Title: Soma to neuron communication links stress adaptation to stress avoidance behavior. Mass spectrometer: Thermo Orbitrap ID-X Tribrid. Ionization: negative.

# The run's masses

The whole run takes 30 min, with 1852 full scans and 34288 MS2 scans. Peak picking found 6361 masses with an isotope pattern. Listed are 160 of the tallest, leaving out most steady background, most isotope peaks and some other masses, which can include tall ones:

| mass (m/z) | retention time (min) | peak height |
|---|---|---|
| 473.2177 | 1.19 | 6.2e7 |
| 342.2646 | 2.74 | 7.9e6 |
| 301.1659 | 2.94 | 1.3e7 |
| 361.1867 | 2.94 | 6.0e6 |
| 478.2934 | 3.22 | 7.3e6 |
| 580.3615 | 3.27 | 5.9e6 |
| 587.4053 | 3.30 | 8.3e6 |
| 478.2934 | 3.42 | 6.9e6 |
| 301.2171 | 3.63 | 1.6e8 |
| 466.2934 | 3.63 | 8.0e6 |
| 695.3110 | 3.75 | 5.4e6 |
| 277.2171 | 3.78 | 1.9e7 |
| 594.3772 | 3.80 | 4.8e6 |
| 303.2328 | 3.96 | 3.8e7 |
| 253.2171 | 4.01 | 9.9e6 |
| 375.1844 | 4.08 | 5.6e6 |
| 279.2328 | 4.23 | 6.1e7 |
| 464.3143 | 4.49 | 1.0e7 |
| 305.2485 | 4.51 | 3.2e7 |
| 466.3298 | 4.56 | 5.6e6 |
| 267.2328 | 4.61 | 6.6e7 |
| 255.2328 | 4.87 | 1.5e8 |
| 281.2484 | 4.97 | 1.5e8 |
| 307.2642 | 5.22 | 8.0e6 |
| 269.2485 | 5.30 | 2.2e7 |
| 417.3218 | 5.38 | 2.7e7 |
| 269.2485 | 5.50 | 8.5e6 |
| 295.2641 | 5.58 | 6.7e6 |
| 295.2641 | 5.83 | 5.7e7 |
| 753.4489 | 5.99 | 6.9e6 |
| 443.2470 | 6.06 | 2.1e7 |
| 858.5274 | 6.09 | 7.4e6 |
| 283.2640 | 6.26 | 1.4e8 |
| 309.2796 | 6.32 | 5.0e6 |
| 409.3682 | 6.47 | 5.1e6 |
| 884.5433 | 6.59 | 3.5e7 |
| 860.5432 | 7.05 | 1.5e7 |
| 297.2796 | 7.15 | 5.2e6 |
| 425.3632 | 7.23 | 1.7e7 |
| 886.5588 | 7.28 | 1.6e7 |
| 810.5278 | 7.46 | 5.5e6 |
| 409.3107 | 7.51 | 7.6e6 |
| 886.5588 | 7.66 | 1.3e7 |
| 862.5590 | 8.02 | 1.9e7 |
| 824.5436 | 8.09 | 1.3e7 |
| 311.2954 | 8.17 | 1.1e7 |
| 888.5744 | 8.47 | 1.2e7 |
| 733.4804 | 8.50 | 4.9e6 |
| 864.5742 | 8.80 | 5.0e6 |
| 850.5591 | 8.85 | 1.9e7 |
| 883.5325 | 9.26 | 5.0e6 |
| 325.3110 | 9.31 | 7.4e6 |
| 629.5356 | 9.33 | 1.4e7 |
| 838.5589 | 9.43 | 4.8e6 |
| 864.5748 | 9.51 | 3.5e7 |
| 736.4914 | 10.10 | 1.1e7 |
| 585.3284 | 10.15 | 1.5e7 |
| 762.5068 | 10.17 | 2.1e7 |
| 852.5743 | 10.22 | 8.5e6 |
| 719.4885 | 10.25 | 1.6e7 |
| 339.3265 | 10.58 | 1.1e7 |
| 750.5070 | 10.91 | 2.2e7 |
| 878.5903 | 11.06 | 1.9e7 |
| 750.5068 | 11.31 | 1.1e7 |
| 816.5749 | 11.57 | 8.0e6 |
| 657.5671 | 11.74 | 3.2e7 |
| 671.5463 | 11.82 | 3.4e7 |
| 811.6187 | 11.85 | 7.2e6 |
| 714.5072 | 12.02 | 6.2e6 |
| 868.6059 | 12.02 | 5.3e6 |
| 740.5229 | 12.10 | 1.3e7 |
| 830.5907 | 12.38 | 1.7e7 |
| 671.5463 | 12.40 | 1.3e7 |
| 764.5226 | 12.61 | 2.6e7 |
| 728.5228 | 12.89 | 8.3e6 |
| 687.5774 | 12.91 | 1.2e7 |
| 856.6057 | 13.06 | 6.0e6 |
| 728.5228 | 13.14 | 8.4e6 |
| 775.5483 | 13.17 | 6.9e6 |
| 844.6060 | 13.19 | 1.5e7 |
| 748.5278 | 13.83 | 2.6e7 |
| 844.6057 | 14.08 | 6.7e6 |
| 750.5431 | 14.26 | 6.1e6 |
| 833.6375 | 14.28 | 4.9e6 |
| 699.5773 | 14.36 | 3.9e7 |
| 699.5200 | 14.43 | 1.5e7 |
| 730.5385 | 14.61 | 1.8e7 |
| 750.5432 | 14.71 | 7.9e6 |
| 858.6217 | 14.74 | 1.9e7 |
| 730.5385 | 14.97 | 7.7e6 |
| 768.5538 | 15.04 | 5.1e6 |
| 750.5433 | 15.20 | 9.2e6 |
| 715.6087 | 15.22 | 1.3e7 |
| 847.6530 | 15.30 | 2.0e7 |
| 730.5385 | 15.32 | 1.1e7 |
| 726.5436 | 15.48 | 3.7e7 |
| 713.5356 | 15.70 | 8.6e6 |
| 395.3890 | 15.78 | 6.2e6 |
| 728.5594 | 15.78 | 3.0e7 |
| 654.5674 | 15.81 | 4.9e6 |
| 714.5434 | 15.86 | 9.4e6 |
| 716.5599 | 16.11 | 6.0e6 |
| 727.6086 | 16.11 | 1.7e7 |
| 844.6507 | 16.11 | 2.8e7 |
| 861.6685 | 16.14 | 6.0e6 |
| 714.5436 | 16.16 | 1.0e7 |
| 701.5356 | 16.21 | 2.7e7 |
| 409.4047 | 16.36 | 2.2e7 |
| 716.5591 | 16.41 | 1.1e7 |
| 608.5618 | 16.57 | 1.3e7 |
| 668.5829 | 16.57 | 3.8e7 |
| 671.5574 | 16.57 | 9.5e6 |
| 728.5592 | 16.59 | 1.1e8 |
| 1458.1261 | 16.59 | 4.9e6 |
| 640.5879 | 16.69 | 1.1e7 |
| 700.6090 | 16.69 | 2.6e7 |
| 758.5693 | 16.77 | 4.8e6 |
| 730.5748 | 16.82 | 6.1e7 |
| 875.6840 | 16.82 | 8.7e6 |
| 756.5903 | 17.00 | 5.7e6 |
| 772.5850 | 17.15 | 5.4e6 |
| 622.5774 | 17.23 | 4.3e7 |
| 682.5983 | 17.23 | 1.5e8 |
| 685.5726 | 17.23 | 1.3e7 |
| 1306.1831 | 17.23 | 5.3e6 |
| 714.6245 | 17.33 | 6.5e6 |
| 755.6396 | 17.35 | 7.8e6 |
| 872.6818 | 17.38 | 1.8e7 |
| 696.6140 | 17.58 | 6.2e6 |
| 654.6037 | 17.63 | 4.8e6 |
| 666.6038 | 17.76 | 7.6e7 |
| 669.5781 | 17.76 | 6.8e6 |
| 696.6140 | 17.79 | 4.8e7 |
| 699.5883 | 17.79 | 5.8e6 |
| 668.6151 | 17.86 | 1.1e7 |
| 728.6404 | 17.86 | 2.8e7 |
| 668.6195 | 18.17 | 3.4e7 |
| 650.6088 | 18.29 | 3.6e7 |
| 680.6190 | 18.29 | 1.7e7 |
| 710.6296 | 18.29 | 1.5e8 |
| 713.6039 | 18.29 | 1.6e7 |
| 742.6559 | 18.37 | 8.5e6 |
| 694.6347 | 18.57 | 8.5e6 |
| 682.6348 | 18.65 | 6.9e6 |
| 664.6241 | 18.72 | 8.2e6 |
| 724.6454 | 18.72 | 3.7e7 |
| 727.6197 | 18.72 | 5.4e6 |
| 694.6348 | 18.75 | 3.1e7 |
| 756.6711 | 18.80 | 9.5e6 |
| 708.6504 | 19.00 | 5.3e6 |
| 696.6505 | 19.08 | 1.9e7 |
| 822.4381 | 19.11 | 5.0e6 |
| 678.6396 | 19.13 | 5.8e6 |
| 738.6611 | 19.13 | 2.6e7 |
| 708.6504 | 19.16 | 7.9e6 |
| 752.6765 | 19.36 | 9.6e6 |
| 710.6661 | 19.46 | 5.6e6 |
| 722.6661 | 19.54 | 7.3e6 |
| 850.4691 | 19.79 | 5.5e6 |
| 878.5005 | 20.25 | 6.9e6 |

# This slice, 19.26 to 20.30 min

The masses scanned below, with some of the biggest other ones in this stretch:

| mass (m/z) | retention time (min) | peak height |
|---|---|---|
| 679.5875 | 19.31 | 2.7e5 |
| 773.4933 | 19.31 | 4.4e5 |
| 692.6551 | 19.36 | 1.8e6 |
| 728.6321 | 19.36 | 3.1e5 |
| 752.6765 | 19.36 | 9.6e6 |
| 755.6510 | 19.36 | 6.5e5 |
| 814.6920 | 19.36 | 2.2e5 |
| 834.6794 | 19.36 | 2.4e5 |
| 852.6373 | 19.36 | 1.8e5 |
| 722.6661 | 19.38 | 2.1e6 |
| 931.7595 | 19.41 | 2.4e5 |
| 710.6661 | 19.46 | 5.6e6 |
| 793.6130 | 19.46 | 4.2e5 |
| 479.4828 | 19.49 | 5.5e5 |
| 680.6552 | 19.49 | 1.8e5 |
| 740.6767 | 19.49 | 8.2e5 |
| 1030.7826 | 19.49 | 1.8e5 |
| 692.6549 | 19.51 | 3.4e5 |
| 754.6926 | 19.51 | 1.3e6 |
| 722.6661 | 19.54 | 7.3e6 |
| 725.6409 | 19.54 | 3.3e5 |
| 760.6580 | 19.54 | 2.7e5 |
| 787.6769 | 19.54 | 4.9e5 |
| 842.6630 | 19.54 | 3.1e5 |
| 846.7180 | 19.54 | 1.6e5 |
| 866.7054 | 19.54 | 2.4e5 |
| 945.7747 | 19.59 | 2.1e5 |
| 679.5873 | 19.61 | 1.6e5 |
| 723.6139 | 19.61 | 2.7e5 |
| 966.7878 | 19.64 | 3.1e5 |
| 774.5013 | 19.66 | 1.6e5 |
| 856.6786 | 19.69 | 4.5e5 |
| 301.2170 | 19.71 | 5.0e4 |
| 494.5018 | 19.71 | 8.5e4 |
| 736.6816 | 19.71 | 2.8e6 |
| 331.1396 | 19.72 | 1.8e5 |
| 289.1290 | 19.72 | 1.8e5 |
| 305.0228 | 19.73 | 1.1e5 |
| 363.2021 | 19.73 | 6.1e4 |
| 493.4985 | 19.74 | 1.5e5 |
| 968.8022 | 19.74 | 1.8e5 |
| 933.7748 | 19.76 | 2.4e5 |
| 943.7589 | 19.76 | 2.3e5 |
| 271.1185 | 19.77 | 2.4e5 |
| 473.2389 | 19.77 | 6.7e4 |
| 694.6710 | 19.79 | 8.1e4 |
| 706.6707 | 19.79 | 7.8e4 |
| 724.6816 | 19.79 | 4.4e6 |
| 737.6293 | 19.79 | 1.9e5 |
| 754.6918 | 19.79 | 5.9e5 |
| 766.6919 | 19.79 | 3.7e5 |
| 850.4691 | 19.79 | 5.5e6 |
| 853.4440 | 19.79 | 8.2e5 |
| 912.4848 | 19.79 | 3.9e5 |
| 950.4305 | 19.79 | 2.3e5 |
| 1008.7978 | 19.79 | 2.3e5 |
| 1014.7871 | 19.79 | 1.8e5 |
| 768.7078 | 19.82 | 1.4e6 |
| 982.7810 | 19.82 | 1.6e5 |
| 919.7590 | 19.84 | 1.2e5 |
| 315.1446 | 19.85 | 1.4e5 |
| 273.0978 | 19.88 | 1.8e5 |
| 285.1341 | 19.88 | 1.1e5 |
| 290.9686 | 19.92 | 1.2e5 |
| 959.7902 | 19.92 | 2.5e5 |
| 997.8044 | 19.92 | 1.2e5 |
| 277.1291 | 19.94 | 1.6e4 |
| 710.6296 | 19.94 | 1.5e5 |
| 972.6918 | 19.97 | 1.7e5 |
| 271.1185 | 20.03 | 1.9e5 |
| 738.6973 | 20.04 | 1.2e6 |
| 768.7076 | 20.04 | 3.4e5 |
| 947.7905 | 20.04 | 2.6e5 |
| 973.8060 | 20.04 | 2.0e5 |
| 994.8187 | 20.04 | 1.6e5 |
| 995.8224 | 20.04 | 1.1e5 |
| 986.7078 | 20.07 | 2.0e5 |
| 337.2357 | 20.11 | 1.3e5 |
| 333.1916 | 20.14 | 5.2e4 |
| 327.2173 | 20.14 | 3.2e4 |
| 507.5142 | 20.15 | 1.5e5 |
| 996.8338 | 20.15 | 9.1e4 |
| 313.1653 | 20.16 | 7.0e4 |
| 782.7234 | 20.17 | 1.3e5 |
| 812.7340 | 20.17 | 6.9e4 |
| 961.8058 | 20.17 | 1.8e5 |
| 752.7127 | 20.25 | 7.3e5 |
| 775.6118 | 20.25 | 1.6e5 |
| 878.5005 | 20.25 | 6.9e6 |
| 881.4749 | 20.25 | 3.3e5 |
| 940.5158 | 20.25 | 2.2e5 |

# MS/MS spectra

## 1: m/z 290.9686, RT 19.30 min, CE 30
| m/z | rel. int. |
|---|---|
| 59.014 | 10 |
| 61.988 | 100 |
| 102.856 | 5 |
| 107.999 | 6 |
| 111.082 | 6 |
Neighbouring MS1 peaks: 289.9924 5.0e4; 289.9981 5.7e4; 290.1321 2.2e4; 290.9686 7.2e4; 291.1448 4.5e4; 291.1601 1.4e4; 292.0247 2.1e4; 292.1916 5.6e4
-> Ranked ion formulas (unconfirmed): C8H5Cl2N4O4- 0.25. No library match. The spectrum may be mixed.

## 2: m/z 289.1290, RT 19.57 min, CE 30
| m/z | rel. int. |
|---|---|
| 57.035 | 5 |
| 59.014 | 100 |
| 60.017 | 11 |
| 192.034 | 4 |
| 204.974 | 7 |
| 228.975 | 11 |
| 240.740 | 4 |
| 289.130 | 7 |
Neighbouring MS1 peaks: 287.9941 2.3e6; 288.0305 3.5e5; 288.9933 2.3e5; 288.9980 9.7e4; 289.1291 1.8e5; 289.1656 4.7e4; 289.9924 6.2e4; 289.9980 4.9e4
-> Ion formula C13H21O7-; adduct and structure open. Another ion of the same compound would help confirm this.
Fragment ions:
57.035: C3H5O-
59.014: C2H3O2-
289.130: C13H21O7- precursor

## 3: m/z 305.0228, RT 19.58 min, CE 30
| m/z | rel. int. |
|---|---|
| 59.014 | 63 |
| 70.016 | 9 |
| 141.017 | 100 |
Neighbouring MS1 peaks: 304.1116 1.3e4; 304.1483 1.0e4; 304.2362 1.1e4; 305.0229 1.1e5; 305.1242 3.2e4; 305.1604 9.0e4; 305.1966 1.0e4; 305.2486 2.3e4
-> Probably not a sample metabolite as such: salt cluster ion, C8H12O8Na3-. This scan alone may not settle the call. The spectrum may be mixed.

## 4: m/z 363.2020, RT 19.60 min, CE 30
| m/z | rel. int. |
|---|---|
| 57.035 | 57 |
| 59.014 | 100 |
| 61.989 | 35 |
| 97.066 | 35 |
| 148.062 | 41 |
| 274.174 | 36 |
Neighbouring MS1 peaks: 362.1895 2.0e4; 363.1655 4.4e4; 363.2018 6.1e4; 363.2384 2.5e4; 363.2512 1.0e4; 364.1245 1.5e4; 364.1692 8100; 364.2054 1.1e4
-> Tentative composition C17H31O8-. This scan alone may not settle the call. The spectrum may be mixed.
Fragment ions:
57.035: C3H5O-
59.014: C2H3O2-
97.066: C6H9O-

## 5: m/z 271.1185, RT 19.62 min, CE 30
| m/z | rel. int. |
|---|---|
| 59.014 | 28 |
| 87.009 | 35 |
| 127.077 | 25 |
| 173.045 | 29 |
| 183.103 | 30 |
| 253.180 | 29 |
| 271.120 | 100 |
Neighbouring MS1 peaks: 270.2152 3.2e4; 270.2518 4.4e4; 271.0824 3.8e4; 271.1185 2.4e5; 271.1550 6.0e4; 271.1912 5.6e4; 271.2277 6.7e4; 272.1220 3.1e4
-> Tentative composition C13H19O6-. This scan alone may not settle the call.
Fragment ions:
59.014: C2H3O2-
87.009: C3H3O3-
127.077: C7H11O2-
173.045: C7H9O5- (C6H10O lost)
183.103: C10H15O3- (C3H4O3 lost)
271.120: C13H19O6- precursor

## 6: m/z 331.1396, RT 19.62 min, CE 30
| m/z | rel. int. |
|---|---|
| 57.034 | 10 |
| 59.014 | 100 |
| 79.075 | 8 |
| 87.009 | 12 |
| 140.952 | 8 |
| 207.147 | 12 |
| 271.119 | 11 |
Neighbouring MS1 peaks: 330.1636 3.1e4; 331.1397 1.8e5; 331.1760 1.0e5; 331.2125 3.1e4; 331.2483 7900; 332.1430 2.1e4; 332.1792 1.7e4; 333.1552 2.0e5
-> Ion formula C15H23O8-; adduct and structure open.
Fragment ions:
57.034: C3H5O-
59.014: C2H3O2-
87.009: C3H3O3-
271.119: C13H19O6- (C2H4O2 lost)

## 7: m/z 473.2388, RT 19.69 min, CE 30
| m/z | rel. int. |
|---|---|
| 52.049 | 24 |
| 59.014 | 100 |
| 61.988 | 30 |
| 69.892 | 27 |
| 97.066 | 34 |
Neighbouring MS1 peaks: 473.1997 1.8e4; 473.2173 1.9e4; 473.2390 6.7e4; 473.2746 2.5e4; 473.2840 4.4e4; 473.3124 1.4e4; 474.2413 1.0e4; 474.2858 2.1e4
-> Formula: undetermined. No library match. The spectrum may be mixed.

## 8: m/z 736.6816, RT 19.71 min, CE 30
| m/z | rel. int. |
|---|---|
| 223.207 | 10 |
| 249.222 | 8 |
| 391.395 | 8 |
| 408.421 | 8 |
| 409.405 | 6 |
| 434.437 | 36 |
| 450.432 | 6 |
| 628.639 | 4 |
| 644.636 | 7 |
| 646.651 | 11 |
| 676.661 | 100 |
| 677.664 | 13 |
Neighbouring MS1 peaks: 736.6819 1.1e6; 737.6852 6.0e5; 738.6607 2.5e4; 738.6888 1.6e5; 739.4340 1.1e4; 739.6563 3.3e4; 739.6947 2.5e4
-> C46H90NO5-; most likely C44H87NO3 as [M+CH3COO]-. No structure assigned. Class: Sphingolipids.
Fragment ions:
223.207: C15H27O-
249.222: C17H29O-
391.395: C27H51O-
408.421: C27H54NO-
409.405: C27H53O2-
434.437: C29H56NO-
450.432: C29H56NO2-
628.639: C43H82NO-
644.636: C43H82NO2- (C3H8O3 lost)
646.651: C43H84NO2- (C3H6O3 lost)
676.661: C44H86NO3- (C2H4O2 lost)

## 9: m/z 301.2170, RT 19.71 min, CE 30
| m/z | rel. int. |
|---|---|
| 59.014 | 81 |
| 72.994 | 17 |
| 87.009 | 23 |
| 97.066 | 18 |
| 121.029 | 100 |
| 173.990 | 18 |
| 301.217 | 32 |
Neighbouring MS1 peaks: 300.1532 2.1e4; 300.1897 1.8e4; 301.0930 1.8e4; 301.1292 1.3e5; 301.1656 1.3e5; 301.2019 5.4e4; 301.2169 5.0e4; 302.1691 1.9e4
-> C20H29O2-; most likely C20H30O2 as [M-H]-. No structure assigned.
Fragment ions:
59.014: C2H3O2-
97.066: C6H9O-
121.029: C7H5O2-
301.217: C20H29O2- precursor

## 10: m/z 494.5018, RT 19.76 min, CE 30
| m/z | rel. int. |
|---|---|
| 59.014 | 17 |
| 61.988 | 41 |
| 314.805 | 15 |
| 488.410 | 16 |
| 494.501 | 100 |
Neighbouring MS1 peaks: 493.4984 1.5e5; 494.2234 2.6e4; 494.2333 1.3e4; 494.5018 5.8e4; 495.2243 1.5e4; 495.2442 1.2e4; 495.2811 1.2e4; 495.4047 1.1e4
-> Tentative composition C33H65O2-. The selected precursor is its M+1 isotope peak. The spectrum may be mixed.

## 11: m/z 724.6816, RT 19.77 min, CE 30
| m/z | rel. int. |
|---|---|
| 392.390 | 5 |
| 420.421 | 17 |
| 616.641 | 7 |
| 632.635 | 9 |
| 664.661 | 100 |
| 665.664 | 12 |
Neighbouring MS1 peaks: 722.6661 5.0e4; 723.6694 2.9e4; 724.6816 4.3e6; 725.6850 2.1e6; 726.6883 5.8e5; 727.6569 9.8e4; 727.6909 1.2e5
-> Ion formula C45H90NO5-; adduct and structure open. Class: Sphingolipids.
Fragment ions:
392.390: C26H50NO-
420.421: C28H54NO-
616.641: C42H82NO-
632.635: C42H82NO2- (C3H8O3 lost)
664.661: C43H86NO3- (C2H4O2 lost)

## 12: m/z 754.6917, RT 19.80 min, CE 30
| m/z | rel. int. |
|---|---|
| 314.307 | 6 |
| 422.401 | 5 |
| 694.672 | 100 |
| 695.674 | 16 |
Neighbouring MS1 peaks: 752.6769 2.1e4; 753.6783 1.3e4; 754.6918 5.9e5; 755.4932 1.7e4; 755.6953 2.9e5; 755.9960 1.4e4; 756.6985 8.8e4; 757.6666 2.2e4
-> Lipid Cer 44:0;O3 (C44H89NO4, [M+CH3COO]-); chains and positions are not fixed.
Fragment ions:
314.307: C19H40NO2-
422.401: C27H52NO2-
694.672: C44H88NO4- (C2H4O2 lost)

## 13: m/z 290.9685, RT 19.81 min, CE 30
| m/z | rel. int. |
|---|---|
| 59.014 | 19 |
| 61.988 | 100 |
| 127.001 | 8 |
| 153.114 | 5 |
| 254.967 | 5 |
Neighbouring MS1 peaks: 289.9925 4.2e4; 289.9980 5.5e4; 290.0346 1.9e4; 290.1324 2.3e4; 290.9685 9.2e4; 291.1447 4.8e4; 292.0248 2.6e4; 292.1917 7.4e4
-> Formula: undetermined. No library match.

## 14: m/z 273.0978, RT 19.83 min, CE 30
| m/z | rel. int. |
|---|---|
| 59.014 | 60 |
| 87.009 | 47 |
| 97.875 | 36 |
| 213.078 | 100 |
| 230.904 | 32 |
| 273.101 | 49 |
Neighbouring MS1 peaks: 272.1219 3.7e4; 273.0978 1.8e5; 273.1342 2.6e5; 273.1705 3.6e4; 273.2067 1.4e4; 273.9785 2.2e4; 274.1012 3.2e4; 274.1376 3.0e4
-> Tentative composition C12H17O7-. The spectrum may be mixed.

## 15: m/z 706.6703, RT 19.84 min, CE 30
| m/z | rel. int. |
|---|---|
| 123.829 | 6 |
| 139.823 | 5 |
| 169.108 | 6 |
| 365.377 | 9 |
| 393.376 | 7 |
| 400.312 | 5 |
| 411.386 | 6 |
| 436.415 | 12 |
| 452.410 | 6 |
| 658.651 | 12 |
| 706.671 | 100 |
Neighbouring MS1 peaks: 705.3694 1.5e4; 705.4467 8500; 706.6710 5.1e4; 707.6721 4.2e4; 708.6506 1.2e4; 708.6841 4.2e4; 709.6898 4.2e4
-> A weak lead: Cer 45:1;O3, C45H89NO4, [M-H]-.

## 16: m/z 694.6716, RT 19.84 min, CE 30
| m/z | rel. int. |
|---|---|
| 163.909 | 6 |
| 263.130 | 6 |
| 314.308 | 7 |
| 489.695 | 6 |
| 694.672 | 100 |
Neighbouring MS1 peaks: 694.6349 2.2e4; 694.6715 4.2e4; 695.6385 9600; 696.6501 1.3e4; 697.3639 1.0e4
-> Appears at about the same time as scan 12, and together they fit one molecule, C44H89NO4, as [M+CH3COO]- there and [M-H]- here. So this ion is probably C44H88NO4-.

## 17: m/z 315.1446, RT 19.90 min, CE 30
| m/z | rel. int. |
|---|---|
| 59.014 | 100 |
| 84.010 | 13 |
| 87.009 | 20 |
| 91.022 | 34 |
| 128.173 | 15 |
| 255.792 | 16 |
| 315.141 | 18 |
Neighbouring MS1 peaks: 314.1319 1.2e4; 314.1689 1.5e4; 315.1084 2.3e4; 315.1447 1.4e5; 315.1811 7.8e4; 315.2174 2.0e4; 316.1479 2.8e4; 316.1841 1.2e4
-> Ion formula C15H23O7-; adduct and structure open. Another ion of the same compound would help confirm this.
Fragment ions:
59.014: C2H3O2-
87.009: C3H3O3-
315.141: C15H23O7- precursor

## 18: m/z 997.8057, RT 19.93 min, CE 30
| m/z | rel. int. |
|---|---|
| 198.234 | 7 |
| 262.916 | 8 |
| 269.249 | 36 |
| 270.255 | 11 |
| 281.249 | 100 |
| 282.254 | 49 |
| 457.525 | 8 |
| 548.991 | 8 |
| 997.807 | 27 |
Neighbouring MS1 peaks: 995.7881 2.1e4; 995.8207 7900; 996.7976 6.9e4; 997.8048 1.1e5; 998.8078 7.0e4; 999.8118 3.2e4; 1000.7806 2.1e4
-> C58H111NO9P-; most likely C58H112NO9P as [M-H]-. No structure assigned. The selected precursor is its M+1 isotope peak.

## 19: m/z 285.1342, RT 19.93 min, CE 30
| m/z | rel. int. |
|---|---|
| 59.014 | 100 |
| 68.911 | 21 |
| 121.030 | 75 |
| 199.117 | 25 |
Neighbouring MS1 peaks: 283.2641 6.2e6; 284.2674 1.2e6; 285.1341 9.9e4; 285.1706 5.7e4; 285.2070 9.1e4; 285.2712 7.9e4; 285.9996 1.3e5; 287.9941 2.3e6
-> Ion formula C14H21O6-; adduct and structure open.
Fragment ions:
59.014: C2H3O2-
121.030: C7H5O2-

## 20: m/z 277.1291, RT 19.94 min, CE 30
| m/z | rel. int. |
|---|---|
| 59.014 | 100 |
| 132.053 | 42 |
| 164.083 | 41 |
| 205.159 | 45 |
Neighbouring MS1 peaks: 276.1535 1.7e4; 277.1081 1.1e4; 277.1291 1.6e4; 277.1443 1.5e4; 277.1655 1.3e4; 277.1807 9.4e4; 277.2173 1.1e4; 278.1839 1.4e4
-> Ion formula C12H21O7-; adduct and structure open. This scan alone may not settle the call. The spectrum may be mixed.

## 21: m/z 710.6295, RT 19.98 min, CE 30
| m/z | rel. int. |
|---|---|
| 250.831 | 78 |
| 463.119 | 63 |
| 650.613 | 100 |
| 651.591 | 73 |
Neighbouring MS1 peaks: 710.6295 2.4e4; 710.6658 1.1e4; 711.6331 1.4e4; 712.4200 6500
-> Tentative composition C43H84NO6-.

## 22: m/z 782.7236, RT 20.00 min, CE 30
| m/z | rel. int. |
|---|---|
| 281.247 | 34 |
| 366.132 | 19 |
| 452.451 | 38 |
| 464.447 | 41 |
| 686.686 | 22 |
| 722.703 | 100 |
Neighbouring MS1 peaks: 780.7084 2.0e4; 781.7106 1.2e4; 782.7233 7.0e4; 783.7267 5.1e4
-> Lipid Cer 46:0;O3 (C46H93NO4, [M+CH3COO]-); chains and positions are not fixed.
Fragment ions:
464.447: C30H58NO2-
722.703: C46H92NO4- (C2H4O2 lost)

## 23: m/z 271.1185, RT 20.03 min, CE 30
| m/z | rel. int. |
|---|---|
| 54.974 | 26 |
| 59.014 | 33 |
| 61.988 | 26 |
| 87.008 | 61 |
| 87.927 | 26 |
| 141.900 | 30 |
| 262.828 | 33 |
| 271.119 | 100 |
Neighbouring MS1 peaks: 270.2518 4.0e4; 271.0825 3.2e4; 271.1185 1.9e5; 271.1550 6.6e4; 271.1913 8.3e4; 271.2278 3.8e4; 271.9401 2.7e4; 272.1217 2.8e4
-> Ion formula C13H19O6-; adduct and structure open. This scan alone may not settle the call. The spectrum may be mixed.

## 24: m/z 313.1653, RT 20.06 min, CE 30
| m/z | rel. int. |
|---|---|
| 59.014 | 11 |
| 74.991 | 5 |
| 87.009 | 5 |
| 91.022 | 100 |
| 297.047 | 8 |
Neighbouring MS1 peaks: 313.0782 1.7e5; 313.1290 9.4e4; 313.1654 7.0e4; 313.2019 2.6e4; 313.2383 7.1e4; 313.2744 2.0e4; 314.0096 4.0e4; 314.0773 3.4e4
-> Ion formula C16H25O6-; adduct and structure open. Another ion of the same compound would help confirm this. Much of the strong signal is not assigned to this ion. The spectrum may be mixed.

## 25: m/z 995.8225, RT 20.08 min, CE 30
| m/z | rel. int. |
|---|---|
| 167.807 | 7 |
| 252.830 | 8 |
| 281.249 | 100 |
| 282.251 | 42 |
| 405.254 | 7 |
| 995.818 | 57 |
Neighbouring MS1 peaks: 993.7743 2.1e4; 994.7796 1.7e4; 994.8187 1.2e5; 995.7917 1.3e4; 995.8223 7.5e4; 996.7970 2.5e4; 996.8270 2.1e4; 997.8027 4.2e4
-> Tentatively CCCCCCC=CCCCCCCCCCC(=O)OC(COC=CCCCCCCCCCCCCCCCCCCCCCCCCCC)COP(=O)(O)OCCNC(=O)CCCCCCC or a related isomer (C59H114NO8P, [M-H]-). Class: Glycerophospholipids. The selected precursor is its M+1 isotope peak.

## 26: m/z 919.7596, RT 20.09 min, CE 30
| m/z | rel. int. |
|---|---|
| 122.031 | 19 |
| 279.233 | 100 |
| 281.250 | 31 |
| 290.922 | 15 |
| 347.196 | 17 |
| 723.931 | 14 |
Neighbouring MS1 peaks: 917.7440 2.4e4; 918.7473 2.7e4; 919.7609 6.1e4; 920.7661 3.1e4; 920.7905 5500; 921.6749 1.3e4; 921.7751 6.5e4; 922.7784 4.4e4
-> Tentative composition C56H103O9-.
Structure candidates for C55H102O7 [M+HCOO]-, most likely first:
CCCCCC=CCC=CCCCCCCCC(=O)OCC(CO)OC(=O)CCCCCCCC(CCCCCCCCC)OC(=O)CCCCCCCCCCCCCCC (0.10)
CCCCCC=CCC=CCCCCCCCC(=O)OCC(CO)OC(=O)CCCCCC(CCCCCCCCCCC)OC(=O)CCCCCCCCCCCCCCC (0.04)
other (0.86)
Fragment ions:
279.233: C18H31O2-

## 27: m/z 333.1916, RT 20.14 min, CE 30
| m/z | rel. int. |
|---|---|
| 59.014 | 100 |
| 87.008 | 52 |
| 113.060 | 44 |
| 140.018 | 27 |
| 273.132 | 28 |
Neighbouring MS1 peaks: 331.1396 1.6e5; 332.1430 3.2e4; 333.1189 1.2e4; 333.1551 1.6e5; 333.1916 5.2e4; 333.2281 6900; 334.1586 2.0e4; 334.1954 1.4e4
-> Tentative composition C16H29O7-. The spectrum may be mixed.
Fragment ions:
59.014: C2H3O2-
87.008: C3H3O3-
113.060: C6H9O2-

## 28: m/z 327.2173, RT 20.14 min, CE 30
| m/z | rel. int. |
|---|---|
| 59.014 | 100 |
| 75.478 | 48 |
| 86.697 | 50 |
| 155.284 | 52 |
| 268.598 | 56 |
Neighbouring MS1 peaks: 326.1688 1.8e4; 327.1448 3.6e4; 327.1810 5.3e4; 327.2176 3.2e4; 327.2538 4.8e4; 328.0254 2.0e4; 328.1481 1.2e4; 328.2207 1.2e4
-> Tentative composition C18H31O5-. This scan alone may not settle the call. The spectrum may be mixed.

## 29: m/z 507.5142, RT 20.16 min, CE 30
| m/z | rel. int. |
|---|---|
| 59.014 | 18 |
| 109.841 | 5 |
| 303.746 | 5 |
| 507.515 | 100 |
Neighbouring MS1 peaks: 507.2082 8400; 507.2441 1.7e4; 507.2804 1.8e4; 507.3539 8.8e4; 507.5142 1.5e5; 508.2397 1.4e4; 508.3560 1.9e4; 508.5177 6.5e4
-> Ion formula C34H67O2-; adduct and structure open.
Fragment ions:
59.014: C2H3O2-
507.515: C34H67O2- precursor

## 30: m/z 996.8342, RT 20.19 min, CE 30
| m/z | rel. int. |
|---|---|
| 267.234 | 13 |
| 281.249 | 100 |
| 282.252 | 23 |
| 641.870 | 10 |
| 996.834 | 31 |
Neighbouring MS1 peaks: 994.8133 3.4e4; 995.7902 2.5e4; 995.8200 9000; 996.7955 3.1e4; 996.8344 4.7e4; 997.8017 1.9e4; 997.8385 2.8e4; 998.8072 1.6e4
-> C59H115NO8P-; most likely C59H116NO8P as [M-H]-. No structure assigned. Class: Glycerophospholipids.
Structure candidates for C59H116NO8P [M-H]-, most likely first:
CCCCCCCCC=CCCCCCCCC(=O)OC(COCCCCCCCCCCCCCCCCCC)COP(=O)(O)OCCNC(=O)CCCCCCCCCCCCCCCCC (0.24)
CCCCCCCCC=CCCCCCCCC(=O)OC(COCCCCCCCCCCCCCCCCCCCC)COP(=O)(O)OCCNC(=O)CCCCCCCCCCCCCCC (0.13)
other (0.63)
Fragment ions:
281.249: C18H33O2-
996.834: C59H115NO8P- precursor

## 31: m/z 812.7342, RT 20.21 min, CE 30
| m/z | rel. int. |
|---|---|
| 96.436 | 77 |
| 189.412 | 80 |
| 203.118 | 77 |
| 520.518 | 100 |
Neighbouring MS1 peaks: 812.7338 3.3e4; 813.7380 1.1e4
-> Ion formula C49H98NO7-; adduct and structure open. This scan alone may not settle the call.

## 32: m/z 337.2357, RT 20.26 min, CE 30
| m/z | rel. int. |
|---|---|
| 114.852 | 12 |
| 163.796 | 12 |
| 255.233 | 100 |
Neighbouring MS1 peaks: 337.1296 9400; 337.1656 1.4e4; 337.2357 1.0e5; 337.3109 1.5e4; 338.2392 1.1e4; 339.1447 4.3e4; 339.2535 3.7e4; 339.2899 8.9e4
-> Ion formula C18H34NaO4-; adduct and structure open. Another ion of the same compound would help confirm this.
Fragment ions:
255.233: C16H31O2- (C2H3NaO2 lost)

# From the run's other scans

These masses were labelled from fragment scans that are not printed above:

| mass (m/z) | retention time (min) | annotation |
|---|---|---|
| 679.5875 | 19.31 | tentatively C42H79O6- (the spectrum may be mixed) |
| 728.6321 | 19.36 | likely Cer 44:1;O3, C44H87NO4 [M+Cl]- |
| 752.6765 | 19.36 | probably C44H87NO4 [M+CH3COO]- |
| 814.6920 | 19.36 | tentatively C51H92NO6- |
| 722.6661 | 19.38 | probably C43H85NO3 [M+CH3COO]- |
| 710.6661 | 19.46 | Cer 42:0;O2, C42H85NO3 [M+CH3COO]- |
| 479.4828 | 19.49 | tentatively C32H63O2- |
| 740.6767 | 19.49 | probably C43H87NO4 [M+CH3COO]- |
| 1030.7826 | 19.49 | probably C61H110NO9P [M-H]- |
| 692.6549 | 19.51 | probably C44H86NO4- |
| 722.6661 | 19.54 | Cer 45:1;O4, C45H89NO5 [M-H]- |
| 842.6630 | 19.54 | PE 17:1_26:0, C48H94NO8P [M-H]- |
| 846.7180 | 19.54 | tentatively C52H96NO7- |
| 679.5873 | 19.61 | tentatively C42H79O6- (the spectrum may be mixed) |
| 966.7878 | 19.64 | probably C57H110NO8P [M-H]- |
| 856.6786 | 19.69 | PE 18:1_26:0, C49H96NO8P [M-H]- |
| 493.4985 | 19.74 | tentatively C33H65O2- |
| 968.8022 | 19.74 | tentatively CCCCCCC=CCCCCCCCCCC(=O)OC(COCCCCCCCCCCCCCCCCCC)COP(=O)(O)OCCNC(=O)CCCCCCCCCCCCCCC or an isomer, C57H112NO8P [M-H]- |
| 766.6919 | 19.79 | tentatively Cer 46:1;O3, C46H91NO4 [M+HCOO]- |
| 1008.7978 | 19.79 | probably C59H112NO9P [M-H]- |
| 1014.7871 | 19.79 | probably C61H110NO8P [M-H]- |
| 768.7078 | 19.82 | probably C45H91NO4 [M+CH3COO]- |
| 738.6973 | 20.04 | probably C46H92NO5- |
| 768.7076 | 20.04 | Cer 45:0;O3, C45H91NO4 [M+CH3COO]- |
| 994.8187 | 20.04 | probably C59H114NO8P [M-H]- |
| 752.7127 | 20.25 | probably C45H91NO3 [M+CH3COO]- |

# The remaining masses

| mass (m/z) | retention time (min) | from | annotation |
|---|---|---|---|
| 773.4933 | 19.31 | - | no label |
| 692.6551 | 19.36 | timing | probably [M-H]- of the molecule that gives 728.6321 (likely Cer 44:1;O3) |
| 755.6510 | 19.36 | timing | probably [M+NO3]- of the molecule that gives 728.6321 (likely Cer 44:1;O3) |
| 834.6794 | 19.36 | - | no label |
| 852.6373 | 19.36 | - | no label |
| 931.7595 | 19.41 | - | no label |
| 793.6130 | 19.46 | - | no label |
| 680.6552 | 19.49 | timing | probably [M-H]- of the molecule that gives 740.6767 (C43H87NO4) |
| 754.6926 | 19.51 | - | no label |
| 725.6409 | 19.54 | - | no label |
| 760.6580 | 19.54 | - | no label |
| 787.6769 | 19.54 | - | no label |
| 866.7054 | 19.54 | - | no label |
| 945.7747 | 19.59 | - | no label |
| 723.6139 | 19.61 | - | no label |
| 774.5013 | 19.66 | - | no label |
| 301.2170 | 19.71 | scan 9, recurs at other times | probably C20H30O2 [M-H]- (perhaps background, or a peak's tail) |
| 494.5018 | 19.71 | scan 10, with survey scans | probably an isotope peak of 493.4985 |
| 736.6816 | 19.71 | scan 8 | probably C44H87NO3 [M+CH3COO]- |
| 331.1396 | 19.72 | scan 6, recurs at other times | C15H23O8- (perhaps background, or a peak's tail) |
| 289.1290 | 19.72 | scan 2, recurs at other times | probably C13H21O7- (perhaps background, or a peak's tail) |
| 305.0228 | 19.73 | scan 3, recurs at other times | probably a salt cluster ion (perhaps background, or a peak's tail) |
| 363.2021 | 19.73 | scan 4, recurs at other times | tentatively C17H31O8- (the spectrum may be mixed) (perhaps background, or a peak's tail) |
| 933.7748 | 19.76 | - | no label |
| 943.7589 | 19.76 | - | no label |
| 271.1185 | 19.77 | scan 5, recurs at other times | tentatively C13H19O6- (perhaps background, or a peak's tail) |
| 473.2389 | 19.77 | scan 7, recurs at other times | no label (perhaps background, or a peak's tail) |
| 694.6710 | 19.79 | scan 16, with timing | probably [M-H]- of the molecule that gives 754.6918 (Cer 44:0;O3) |
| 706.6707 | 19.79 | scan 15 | tentatively Cer 45:1;O3, C45H89NO4 [M-H]- |
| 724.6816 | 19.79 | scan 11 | C45H90NO5- |
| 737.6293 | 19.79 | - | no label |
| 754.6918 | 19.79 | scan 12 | Cer 44:0;O3, C44H89NO4 [M+CH3COO]- |
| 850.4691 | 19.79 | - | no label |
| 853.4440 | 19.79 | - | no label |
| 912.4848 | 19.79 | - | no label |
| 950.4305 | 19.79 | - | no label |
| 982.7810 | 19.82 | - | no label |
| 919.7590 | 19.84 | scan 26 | tentatively C56H103O9- |
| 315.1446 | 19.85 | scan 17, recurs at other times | probably C15H23O7- (perhaps background, or a peak's tail) |
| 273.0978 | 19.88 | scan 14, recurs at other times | tentatively C12H17O7- (the spectrum may be mixed) (perhaps background, or a peak's tail) |
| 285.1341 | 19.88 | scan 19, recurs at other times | C14H21O6- (perhaps background, or a peak's tail) |
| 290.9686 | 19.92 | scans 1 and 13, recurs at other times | no label (perhaps background, or a peak's tail) |
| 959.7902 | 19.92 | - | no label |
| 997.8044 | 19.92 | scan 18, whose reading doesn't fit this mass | no label |
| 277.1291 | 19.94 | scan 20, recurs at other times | probably C12H21O7- (the spectrum may be mixed) (perhaps background, or a peak's tail) |
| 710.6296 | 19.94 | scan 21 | tentatively C43H84NO6- |
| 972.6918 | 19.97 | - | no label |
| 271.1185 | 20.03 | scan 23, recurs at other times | probably C13H19O6- (the spectrum may be mixed) (perhaps background, or a peak's tail) |
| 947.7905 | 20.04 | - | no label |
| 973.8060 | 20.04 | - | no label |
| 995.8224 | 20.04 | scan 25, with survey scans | probably an isotope peak of 994.8187 |
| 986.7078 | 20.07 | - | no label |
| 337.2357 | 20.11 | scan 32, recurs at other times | probably C18H34NaO4- (perhaps background, or a peak's tail) |
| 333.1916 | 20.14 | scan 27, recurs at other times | tentatively C16H29O7- (the spectrum may be mixed) (perhaps background, or a peak's tail) |
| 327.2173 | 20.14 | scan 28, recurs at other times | tentatively C18H31O5- (the spectrum may be mixed) (perhaps background, or a peak's tail) |
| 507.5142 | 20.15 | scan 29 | C34H67O2- |
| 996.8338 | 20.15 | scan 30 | probably C59H116NO8P [M-H]- |
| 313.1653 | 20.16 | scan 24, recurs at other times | probably C16H25O6- (the spectrum may be mixed) (perhaps background, or a peak's tail) |
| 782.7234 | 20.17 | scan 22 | Cer 46:0;O3, C46H93NO4 [M+CH3COO]- |
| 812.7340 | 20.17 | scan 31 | probably C49H98NO7- |
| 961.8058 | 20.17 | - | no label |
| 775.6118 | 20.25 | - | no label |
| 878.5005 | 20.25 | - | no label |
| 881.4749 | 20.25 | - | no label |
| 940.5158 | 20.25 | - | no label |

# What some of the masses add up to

- At 19.36 min, 3 masses probably come from one molecule, likely Cer 44:1;O3 (C44H87NO4): 728.6321 [M+Cl]-, 692.6551 [M-H]- and 755.6510 [M+NO3]-.
- At 19.49 min, 2 masses probably come from one molecule, C43H87NO4: 740.6767 [M+CH3COO]- and 680.6552 [M-H]-.
- At 19.79 min, 2 masses probably come from one molecule, Cer 44:0;O3 (C44H89NO4): 754.6918 [M+CH3COO]- and 694.6710 [M-H]-.